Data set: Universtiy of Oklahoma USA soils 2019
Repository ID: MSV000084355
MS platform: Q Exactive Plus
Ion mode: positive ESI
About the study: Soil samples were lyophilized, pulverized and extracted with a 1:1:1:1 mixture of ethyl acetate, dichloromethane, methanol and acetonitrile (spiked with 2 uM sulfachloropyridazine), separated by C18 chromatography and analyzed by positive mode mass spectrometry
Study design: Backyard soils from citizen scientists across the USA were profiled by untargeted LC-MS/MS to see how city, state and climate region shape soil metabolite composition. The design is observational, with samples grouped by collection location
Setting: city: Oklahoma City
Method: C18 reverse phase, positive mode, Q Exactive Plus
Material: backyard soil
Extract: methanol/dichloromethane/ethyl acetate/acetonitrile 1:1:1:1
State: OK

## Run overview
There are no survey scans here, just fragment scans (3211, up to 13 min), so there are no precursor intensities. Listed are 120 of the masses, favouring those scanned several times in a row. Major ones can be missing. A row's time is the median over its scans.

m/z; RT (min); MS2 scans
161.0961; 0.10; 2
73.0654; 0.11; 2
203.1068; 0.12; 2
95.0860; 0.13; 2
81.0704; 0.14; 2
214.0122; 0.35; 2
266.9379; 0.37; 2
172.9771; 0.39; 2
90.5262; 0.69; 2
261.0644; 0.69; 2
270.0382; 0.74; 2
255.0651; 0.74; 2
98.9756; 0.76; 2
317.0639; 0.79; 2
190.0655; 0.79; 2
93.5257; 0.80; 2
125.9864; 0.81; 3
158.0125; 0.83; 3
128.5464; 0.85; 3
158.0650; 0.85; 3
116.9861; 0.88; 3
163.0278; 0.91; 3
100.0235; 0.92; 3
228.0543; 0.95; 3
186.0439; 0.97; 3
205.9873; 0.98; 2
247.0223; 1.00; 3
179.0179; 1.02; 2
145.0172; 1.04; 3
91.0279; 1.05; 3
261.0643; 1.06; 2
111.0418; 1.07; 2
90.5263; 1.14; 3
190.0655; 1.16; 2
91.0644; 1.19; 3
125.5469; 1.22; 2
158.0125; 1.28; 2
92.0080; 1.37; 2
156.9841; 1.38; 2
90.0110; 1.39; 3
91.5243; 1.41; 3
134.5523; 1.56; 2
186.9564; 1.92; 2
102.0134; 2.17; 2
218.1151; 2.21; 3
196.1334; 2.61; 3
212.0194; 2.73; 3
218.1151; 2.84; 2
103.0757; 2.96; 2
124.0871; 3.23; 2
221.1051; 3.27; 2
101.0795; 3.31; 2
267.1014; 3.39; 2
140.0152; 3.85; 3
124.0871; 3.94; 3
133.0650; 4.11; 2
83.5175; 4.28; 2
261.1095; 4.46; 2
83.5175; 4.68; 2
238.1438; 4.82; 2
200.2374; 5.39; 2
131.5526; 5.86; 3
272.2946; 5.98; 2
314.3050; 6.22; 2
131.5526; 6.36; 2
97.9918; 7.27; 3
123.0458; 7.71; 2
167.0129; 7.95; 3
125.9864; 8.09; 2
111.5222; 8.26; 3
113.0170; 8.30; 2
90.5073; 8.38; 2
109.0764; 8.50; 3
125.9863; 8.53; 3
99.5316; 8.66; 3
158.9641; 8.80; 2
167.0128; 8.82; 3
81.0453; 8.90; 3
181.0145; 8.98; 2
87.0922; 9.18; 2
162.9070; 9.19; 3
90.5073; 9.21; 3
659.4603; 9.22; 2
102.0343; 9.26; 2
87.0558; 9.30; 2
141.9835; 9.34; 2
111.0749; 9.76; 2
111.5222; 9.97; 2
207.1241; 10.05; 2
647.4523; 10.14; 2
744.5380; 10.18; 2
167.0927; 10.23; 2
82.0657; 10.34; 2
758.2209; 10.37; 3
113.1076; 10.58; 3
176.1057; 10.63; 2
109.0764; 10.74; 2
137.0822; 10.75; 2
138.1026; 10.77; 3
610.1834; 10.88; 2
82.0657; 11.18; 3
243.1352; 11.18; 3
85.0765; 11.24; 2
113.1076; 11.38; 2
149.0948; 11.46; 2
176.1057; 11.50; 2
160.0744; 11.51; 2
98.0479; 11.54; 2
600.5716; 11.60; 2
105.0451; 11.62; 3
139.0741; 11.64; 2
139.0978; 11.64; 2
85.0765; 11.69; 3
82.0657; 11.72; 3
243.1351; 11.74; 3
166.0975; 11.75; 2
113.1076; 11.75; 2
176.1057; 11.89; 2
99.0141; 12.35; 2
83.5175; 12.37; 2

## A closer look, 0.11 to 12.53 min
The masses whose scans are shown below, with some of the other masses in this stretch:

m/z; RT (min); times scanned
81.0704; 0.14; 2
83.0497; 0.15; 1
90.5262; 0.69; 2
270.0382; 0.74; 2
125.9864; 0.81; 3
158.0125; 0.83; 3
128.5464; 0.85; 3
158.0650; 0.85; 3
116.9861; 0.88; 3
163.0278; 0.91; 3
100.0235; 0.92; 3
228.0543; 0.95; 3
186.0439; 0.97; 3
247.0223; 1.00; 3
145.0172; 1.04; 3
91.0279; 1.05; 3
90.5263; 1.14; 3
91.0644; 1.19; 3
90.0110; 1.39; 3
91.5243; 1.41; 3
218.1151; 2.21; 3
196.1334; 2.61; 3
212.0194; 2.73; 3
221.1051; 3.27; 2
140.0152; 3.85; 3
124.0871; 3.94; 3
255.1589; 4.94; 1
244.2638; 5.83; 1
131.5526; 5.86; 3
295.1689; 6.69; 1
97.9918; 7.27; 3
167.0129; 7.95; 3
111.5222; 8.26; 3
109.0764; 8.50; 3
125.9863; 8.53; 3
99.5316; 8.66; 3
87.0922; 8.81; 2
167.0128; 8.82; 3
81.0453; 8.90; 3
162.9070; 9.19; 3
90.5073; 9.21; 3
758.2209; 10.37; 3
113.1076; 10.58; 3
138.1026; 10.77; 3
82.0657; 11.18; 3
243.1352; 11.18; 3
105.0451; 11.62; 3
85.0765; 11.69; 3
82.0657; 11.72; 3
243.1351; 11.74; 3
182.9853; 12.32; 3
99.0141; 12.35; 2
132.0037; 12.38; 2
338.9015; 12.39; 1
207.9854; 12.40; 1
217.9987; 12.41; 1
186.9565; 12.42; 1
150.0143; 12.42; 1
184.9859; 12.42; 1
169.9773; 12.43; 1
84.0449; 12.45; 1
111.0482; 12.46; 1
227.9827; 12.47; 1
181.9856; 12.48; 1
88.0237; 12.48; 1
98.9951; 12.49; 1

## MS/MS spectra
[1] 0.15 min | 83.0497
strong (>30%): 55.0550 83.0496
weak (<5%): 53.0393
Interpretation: Ion formula C5H7O+; adduct and structure open. Estimated probability 1.00.
Peak assignments: 53.0393: C4H5+ | 55.0550: C4H7+ | 83.0496: C5H7O+ (precursor)

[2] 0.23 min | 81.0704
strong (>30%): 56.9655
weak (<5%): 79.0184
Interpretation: Ion formula C6H9+; adduct and structure open. A better scan would help confirm this. Some main peaks are unassigned, so the spectrum may be mixed.

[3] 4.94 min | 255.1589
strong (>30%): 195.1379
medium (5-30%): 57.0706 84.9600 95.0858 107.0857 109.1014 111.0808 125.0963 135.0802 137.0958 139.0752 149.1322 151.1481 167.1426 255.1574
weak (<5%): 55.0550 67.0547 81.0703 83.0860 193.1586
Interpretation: C14H23O4+; most likely C14H22O4 as [M+H]+. No structure assigned. Estimated probability 0.89.
Peak assignments: 57.0706: C4H9+ | 95.0858: C7H11+ | 107.0857: C8H11+ | 109.1014: C8H13+ | 111.0808: C7H11O+ | 125.0963: C8H13O+ | 135.0802: C9H11O+ | 137.0958: C9H13O+ | 139.0752: C8H11O2+ | 149.1322: C11H17+ | 151.1481: C11H19+ | 167.1426: C11H19O+ | 195.1379: C12H19O2+ | 255.1574: C14H23O4+ (precursor)

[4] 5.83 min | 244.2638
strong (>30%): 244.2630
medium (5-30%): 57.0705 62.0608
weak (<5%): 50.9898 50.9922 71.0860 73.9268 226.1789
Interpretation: C15H34NO+; most likely C15H33NO as [M+H]+. No structure assigned. Estimated probability 0.96.
Possible structures for C15H33NO [M+H]+ (probability): 2-(tridecan-2-ylamino)ethanol, CCCCCCCCCCCC(C)NCCO 0.10 | something else 0.90
Peak assignments: 57.0705: C4H9+ | 62.0608: C2H8NO+ | 71.0860: C5H11+ | 244.2630: C15H34NO+ (precursor)

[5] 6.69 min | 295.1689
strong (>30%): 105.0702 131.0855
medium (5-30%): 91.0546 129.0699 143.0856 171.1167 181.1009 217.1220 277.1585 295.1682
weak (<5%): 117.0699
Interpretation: Ion formula C20H23O2+; adduct and structure open. Estimated probability 1.00.
Peak assignments: 91.0546: C7H7+ | 105.0702: C8H9+ | 117.0699: C9H9+ | 129.0699: C10H9+ | 131.0855: C10H11+ | 143.0856: C11H11+ | 171.1167: C13H15+ | 181.1009: C14H13+ | 217.1220: C14H17O2+ | 277.1585: C20H21O+ | 295.1682: C20H23O2+ (precursor)

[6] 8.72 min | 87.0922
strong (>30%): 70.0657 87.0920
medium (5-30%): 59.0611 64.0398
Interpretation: Ion formula C4H11N2+; adduct and structure open. Estimated probability 1.00.
Possible structures for C4H10N2 [M+H]+ (probability): 3-iminobutan-2-amine, CC(=N)C(C)N 0.07 | 2-methylcyclopropane-1,1-diamine, CC1CC1(N)N 0.03 | something else 0.90
Peak assignments: 59.0611: C2H7N2+ | 70.0657: C4H8N+ | 87.0920: C4H11N2+ (precursor)

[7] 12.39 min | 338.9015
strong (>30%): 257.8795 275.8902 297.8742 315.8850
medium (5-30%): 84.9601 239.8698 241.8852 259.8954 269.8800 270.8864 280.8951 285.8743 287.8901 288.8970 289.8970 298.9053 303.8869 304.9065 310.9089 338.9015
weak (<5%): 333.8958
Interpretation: Reads as inorganic or metal-containing ion. Estimated probability 0.80.

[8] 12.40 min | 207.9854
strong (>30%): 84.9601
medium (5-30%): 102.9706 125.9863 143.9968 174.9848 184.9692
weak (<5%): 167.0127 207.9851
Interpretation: Reads as inorganic or metal-containing ion. Estimated probability 0.80.

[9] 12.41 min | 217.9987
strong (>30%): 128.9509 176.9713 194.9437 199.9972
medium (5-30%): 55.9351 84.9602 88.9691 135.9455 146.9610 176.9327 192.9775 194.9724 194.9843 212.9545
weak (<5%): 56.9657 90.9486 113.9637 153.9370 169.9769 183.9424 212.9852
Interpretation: Reads as inorganic or metal-containing ion. Estimated probability 0.80.

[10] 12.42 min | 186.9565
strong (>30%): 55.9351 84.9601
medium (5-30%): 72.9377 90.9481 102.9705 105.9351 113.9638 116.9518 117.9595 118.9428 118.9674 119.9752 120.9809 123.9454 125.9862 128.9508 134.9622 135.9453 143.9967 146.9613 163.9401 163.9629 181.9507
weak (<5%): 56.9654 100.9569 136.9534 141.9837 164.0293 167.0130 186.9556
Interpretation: Reads as inorganic or metal-containing ion. Estimated probability 0.80.

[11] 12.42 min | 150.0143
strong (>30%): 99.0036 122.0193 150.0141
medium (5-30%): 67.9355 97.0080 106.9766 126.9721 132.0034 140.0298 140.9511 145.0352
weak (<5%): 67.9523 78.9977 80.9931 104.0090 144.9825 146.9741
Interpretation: Reads as inorganic or metal-containing ion. A better scan would help confirm this. Estimated probability 0.78.

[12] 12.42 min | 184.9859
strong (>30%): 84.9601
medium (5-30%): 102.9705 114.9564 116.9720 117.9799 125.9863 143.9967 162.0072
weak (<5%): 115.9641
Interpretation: Reads as inorganic or metal-containing ion. Estimated probability 0.80.

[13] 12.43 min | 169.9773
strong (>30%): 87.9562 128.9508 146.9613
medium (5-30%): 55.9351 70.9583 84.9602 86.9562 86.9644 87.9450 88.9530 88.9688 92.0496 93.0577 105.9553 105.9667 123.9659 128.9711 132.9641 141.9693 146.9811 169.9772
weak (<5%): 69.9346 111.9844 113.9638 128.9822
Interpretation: Reads as inorganic or metal-containing ion. Estimated probability 0.80.

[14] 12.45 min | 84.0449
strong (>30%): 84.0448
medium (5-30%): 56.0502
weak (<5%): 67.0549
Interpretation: C4H6NO+; most likely C4H5NO as [M+H]+. No structure assigned. Estimated probability 0.80.
Peak assignments: 56.0502: C3H6N+ | 84.0448: C4H6NO+ (precursor)

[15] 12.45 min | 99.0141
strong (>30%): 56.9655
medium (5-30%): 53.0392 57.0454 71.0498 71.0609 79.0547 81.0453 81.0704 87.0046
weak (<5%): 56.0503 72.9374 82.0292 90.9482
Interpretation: Fragments with one fitting formula: 53.0392 C4H5+.

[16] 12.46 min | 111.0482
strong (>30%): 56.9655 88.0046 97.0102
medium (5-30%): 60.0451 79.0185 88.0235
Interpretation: No annotation.

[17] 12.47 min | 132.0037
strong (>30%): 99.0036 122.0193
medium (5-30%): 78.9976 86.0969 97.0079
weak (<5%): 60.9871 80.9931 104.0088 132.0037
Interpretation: Reads as magnesium adduct ion (MgC4H5O2Na+). Estimated probability 0.94.

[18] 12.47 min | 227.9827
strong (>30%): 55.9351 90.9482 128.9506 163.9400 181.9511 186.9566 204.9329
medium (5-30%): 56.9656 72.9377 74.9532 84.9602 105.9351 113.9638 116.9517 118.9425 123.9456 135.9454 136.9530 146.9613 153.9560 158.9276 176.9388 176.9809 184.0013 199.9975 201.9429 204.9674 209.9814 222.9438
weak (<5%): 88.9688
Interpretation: Reads as inorganic or metal-containing ion. Estimated probability 0.80.

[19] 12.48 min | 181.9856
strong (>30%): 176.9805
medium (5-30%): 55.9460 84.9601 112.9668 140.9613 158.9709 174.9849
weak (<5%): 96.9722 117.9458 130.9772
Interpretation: Reads as inorganic or metal-containing ion. Estimated probability 0.80.

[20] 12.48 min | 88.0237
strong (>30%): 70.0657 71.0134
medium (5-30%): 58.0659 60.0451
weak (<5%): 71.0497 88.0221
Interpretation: Unknown.

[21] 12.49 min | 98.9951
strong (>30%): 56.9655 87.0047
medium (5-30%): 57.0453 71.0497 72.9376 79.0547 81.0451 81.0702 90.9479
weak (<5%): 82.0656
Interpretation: Unassigned.

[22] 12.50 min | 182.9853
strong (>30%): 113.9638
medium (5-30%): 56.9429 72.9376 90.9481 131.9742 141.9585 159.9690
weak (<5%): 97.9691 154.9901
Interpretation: Reads as inorganic or metal-containing ion. Estimated probability 0.80.

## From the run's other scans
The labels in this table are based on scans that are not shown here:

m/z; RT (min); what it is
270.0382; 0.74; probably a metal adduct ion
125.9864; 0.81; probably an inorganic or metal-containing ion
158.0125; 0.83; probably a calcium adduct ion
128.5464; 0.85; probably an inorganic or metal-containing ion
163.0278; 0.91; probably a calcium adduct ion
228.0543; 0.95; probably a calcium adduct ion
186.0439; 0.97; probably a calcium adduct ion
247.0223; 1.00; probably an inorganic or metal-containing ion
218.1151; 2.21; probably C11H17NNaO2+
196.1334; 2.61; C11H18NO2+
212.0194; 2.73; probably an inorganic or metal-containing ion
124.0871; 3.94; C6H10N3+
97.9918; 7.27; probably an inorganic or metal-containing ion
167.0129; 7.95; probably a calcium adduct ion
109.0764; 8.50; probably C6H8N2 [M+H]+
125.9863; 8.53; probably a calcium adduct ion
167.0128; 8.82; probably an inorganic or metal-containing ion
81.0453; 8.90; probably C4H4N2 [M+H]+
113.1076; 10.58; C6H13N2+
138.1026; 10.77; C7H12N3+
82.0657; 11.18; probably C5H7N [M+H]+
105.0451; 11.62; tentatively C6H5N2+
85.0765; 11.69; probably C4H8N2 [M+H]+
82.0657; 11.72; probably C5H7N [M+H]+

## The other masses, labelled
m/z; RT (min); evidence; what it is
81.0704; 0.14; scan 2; probably C6H9+ (the spectrum may be mixed)
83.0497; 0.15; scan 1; C5H7O+
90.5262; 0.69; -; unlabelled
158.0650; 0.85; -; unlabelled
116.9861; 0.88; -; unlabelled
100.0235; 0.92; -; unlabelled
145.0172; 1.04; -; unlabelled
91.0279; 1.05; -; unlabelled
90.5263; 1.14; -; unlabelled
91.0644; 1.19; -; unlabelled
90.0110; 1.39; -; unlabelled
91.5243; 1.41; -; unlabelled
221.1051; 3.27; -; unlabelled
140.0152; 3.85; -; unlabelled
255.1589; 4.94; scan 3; probably C14H22O4 [M+H]+
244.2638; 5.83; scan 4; probably C15H33NO [M+H]+
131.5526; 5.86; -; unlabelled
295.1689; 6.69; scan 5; C20H23O2+
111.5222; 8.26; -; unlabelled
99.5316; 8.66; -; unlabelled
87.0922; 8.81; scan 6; C4H11N2+
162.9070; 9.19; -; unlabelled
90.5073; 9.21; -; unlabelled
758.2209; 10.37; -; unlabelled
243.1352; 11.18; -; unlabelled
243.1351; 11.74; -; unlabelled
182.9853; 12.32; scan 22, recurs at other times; probably an inorganic or metal-containing ion (perhaps background, or a peak's tail)
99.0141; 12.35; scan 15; unlabelled
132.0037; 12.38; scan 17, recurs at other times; probably a magnesium adduct ion (perhaps background, or a peak's tail)
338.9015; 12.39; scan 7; probably an inorganic or metal-containing ion
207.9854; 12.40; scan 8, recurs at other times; probably an inorganic or metal-containing ion (perhaps background, or a peak's tail)
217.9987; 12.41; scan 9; probably an inorganic or metal-containing ion
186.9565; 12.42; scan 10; probably an inorganic or metal-containing ion
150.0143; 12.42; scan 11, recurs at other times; probably an inorganic or metal-containing ion (perhaps background, or a peak's tail)
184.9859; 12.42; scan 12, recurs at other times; probably an inorganic or metal-containing ion (perhaps background, or a peak's tail)
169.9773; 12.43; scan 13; probably an inorganic or metal-containing ion
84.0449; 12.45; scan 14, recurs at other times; probably C4H5NO [M+H]+ (perhaps background, or a peak's tail)
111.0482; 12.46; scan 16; unlabelled
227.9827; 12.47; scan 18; probably an inorganic or metal-containing ion
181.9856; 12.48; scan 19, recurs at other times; probably an inorganic or metal-containing ion (perhaps background, or a peak's tail)
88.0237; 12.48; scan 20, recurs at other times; unlabelled (perhaps background, or a peak's tail)
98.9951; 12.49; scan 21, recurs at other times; unlabelled (perhaps background, or a peak's tail)